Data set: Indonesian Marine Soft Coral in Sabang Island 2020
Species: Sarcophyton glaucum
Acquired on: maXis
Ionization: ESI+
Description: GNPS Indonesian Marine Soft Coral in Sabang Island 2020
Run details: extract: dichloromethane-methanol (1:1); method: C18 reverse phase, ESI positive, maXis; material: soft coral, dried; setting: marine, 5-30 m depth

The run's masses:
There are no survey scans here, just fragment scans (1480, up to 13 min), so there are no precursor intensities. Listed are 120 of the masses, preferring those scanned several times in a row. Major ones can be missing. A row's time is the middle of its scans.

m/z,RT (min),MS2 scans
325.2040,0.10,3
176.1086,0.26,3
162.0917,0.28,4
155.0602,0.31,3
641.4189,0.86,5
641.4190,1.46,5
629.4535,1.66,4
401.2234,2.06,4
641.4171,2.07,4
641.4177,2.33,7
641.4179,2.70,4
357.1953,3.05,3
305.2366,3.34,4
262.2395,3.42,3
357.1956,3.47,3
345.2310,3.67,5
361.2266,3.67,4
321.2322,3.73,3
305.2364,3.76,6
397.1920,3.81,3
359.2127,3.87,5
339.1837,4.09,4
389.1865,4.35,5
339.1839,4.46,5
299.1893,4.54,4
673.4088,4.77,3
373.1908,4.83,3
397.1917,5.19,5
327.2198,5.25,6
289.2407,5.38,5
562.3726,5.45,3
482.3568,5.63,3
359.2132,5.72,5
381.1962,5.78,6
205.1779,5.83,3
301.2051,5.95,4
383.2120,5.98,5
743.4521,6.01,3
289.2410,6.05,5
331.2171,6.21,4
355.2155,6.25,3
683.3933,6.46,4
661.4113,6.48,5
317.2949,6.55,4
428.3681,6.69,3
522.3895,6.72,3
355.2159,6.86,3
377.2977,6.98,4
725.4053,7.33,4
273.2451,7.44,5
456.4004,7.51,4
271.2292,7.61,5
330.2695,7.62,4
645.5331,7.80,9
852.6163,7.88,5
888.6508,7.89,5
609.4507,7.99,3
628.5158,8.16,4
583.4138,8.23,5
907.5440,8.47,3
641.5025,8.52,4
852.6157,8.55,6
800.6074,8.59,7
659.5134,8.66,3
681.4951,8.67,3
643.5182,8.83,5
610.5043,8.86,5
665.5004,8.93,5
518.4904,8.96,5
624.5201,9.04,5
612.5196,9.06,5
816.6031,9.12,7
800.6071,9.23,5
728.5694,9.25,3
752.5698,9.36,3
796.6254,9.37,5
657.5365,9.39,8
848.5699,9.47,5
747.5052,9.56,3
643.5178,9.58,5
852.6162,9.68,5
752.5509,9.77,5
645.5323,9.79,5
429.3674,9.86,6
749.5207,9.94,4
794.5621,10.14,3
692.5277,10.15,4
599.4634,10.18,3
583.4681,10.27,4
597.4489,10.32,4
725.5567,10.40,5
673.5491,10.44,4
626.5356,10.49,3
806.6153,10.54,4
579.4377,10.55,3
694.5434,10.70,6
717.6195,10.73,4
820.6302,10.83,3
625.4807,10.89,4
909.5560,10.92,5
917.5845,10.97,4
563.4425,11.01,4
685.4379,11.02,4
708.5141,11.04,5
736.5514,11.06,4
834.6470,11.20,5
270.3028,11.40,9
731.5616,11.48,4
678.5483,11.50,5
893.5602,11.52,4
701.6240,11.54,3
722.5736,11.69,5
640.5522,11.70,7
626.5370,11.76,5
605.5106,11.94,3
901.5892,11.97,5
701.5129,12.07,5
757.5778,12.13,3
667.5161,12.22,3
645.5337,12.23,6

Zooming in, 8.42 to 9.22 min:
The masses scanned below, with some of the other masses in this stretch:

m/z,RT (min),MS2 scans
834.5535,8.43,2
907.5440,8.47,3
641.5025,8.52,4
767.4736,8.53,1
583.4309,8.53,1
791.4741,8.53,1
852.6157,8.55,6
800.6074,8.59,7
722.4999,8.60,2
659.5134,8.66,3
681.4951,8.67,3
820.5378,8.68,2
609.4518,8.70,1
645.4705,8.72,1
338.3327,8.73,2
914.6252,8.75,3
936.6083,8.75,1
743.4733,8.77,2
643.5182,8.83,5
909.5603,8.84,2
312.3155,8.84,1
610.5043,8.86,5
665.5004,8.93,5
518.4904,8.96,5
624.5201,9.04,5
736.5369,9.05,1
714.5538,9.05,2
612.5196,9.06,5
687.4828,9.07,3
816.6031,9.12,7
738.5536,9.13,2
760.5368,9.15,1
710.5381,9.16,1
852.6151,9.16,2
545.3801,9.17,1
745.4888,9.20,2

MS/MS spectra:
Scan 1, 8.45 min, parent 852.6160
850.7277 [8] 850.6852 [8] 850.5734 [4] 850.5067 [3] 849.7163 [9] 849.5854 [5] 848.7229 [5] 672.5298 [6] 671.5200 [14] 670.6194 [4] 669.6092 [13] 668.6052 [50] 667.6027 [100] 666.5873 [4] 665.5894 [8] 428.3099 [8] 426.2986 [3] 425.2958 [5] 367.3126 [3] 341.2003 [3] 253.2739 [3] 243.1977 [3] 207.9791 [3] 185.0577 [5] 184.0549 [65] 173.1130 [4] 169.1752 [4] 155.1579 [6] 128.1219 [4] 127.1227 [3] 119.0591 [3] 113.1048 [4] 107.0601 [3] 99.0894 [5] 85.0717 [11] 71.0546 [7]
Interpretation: Fragment formulas: 671.5200 C35H76O9P+, 667.6027 C45H79O3+. Tentative composition C48H87NO9P+.

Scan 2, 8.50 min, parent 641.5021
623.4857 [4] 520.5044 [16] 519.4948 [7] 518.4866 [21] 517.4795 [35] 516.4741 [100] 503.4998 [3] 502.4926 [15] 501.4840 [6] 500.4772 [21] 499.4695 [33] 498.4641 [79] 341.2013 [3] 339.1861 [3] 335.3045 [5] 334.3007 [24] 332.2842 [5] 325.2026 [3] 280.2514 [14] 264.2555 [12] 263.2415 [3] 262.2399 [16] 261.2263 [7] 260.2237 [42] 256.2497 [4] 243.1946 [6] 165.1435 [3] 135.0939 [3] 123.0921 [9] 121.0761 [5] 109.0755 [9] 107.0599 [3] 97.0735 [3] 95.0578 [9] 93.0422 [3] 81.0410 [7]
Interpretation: Fragments with one fitting formula: 123.0921 C7H11N2+, 109.0755 C6H9N2+. No confident formula. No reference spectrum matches.

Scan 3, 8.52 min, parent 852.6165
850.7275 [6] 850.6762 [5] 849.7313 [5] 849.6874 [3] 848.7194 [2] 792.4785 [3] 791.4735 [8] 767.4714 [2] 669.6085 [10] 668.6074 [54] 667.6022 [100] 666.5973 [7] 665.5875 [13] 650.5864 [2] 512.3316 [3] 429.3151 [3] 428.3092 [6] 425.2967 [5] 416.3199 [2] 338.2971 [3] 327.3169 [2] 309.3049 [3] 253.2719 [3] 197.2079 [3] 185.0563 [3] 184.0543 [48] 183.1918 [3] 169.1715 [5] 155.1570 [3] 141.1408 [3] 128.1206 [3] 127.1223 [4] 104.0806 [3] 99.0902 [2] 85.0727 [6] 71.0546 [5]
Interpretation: Assigned product ions: 667.6022 C45H79O3+, 665.5875 C45H77O3+. Tentative composition C48H87NO9P+. Confidence 0.52.

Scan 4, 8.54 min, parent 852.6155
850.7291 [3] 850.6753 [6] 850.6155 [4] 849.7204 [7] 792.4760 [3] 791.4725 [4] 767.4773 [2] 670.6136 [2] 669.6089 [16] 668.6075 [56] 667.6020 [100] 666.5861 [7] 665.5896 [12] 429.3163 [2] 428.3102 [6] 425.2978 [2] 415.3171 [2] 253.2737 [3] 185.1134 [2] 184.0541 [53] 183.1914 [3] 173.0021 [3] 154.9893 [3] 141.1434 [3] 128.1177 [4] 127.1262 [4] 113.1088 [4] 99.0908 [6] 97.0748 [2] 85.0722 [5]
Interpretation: Tentative composition C48H87NO9P+.

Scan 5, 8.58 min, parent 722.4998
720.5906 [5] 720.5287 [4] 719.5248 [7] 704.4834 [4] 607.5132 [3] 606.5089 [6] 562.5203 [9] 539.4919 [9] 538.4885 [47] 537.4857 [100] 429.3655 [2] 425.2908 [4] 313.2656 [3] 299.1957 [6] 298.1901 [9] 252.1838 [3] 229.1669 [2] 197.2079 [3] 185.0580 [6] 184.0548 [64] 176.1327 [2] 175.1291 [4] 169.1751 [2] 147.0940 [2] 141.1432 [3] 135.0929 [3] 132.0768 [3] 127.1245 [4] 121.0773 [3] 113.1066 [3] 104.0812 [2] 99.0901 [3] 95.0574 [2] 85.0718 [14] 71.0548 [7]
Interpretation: Assigned product ions: 562.5203 C36H68NO3+, 425.2908 C24H41O6+. [M+H]+ of PS 31:0, C37H72NO10P (rule-based lipid annotation). Sum composition; the individual chains are not resolved.

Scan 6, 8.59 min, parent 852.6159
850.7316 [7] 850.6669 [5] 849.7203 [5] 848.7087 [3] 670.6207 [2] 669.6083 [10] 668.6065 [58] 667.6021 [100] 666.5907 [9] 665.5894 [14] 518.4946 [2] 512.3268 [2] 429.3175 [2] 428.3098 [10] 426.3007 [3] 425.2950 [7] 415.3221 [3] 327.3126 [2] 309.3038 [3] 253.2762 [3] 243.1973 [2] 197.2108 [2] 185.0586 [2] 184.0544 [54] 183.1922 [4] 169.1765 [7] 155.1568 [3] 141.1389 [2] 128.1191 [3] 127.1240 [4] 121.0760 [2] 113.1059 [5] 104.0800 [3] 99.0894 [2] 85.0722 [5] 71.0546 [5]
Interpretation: Tentative composition C48H87NO9P+.

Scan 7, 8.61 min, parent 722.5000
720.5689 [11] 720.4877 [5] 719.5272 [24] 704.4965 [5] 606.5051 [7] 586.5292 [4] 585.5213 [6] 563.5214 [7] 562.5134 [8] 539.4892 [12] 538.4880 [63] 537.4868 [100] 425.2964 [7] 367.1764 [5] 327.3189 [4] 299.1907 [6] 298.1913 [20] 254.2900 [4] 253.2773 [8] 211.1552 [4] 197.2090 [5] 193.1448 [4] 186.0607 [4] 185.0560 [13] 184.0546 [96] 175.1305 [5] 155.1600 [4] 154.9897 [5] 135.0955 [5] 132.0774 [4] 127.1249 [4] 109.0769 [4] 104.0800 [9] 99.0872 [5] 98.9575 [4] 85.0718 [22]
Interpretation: phosphatidylserine; PS 31:0; C37H72NO10P; [M+H]+. Only the total of carbons and double bonds is known.

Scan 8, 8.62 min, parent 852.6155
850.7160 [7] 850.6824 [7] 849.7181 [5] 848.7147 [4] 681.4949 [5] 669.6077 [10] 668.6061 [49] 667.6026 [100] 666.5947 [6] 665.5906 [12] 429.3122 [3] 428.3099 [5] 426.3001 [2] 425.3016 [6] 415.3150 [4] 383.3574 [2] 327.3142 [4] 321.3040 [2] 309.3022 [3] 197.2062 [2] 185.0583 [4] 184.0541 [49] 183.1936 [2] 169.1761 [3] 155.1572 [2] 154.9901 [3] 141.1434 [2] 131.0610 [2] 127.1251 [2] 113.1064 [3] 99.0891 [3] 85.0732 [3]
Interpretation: Assigned ions: 667.6026 C45H79O3+, 425.3016 C21H46O6P+. Tentative composition C48H87NO9P+.

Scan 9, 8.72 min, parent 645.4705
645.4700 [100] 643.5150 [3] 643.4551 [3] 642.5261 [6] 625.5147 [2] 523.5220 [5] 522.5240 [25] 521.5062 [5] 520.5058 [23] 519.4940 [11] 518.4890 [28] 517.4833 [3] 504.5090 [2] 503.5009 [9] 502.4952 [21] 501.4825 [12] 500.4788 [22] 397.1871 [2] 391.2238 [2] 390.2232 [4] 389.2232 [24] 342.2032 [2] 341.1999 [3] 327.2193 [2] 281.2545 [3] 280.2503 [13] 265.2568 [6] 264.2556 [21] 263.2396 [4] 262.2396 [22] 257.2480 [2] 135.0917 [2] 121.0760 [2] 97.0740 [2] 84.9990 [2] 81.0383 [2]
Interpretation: Fragments with one fitting formula: 135.0917 C8H11N2+, 121.0760 C7H9N2+. No confident formula. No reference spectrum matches.

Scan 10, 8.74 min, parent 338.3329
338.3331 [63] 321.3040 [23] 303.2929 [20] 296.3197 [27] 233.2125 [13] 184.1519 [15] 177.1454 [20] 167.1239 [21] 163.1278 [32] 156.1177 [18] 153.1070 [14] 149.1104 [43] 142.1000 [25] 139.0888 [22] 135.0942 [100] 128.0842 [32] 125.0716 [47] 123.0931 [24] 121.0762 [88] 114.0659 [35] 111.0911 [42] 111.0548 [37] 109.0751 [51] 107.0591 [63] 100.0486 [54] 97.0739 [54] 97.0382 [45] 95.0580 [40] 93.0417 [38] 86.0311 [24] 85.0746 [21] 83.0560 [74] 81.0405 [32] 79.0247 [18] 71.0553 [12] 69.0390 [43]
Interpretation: Fragments with one fitting formula: 121.0762 C7H9N2+, 114.0659 C4H8N3O+, 111.0548 C5H7N2O+. No confident formula. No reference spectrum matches.

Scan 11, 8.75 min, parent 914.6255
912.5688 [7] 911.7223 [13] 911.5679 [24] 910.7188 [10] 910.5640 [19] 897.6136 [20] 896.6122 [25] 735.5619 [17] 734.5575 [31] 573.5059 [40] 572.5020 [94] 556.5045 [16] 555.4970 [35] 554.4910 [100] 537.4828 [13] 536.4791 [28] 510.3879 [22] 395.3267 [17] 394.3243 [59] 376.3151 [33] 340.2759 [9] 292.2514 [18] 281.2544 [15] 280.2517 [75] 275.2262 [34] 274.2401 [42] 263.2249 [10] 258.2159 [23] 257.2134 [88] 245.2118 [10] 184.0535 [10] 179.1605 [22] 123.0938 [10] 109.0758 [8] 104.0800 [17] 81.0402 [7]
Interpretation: Losses from the precursor: H2O to 896.6122. Fragments with one fitting formula: 109.0758 C6H9N2+. No confident formula. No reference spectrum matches.

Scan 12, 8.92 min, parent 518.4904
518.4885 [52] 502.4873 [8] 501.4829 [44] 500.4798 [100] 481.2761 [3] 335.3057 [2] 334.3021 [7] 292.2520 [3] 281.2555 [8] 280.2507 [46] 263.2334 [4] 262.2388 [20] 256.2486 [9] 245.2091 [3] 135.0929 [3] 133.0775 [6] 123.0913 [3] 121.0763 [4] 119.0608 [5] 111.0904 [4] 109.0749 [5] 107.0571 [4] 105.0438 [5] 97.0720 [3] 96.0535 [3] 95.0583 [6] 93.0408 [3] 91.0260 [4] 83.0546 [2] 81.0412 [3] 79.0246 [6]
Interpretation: Losses from the precursor: H2O to 500.4798. Fragments with one fitting formula: 119.0608 C7H7N2+. No confident formula. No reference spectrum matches.

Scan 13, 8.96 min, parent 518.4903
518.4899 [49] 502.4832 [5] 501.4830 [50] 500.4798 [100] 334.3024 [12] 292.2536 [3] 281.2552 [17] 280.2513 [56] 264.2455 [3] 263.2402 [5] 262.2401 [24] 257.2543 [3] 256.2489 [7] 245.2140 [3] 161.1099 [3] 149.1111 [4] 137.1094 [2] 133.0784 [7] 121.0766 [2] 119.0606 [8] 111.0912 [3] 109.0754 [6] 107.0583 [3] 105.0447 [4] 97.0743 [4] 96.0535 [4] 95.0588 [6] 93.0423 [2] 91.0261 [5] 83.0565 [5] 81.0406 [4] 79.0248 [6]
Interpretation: Losses from the precursor: H2O to 500.4798. Fragments with one fitting formula: 119.0606 C7H7N2+. No confident formula. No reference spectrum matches.

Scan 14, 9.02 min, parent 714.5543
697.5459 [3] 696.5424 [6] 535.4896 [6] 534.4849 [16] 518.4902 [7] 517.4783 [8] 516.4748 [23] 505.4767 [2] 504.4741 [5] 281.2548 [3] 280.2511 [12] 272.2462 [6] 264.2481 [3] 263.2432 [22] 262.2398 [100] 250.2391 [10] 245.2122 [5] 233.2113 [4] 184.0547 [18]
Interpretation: Tentative composition C40H76NO9+. This scan alone may not settle the call.

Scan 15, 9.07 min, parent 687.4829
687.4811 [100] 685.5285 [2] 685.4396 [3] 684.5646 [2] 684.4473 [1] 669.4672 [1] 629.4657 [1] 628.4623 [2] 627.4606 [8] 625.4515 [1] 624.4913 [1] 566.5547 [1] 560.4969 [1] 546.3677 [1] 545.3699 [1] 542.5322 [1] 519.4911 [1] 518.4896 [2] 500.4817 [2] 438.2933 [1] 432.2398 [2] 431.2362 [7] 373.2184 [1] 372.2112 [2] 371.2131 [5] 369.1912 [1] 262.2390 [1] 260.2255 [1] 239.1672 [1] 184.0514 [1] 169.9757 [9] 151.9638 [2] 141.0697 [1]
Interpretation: Losses from the precursor: C2H4O2 to 627.4606. Assigned ions: 369.1912 C19H29O7+, 141.0697 C11H9+. Tentative composition C39H68NaO8+.

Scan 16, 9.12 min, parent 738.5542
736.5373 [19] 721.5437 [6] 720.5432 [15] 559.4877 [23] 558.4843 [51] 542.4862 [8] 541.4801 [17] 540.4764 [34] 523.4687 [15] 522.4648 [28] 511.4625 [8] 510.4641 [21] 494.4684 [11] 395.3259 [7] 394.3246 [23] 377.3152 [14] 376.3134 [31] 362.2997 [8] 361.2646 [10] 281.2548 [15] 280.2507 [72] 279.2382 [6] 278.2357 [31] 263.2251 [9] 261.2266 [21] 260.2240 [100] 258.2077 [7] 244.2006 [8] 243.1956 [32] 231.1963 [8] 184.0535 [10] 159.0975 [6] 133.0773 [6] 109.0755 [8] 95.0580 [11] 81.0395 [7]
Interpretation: Losses from the precursor: H2O to 720.5432. Fragments with one fitting formula: 109.0755 C6H9N2+. No confident formula. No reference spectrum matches.

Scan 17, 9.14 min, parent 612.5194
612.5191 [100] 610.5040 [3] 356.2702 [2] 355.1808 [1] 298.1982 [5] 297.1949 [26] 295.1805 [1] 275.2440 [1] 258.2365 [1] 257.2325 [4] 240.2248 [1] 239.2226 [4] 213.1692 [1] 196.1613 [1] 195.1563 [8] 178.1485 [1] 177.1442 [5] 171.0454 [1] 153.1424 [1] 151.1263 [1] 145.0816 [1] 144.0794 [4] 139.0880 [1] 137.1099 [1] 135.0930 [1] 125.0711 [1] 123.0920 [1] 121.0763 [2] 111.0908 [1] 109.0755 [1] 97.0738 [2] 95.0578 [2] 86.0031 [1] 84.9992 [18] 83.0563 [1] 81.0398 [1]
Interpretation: Fragments with one fitting formula: 121.0763 C7H9N2+, 109.0755 C6H9N2+. No confident formula. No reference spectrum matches.

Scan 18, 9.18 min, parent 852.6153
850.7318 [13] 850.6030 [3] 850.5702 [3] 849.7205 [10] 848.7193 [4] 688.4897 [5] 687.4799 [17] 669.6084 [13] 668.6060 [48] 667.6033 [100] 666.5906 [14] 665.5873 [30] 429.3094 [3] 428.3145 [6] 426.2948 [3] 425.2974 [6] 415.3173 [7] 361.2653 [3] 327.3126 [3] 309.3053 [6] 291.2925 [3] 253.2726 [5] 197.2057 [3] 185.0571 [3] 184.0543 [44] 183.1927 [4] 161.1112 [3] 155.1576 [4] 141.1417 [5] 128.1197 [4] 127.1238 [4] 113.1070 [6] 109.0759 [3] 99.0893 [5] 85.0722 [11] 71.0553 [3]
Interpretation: Fragment formulas: 688.4897 C37H71NO8P+, 667.6033 C45H79O3+, 665.5873 C45H77O3+. Tentative composition C48H87NO9P+.

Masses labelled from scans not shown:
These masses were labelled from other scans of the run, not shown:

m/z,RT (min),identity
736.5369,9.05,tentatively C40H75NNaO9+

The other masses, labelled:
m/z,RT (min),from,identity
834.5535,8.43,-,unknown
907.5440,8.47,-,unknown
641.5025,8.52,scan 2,unknown
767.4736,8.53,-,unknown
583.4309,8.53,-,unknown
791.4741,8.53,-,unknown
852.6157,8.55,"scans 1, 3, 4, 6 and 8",tentatively C48H87NO9P+
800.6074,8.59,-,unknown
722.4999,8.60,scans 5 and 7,"PS 31:0, C37H72NO10P [M+H]+"
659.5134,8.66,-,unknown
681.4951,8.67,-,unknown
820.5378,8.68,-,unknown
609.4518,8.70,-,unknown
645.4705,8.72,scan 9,unknown
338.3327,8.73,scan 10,unknown
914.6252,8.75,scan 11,unknown
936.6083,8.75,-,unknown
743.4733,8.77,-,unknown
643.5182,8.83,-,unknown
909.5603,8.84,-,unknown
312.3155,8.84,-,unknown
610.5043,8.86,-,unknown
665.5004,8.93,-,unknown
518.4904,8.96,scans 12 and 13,unknown
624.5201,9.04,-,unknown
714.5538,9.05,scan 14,tentatively C40H76NO9+
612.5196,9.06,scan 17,unknown
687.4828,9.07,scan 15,tentatively C39H68NaO8+
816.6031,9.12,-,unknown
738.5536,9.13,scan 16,unknown
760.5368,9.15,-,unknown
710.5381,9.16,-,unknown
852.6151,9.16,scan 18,tentatively C48H87NO9P+
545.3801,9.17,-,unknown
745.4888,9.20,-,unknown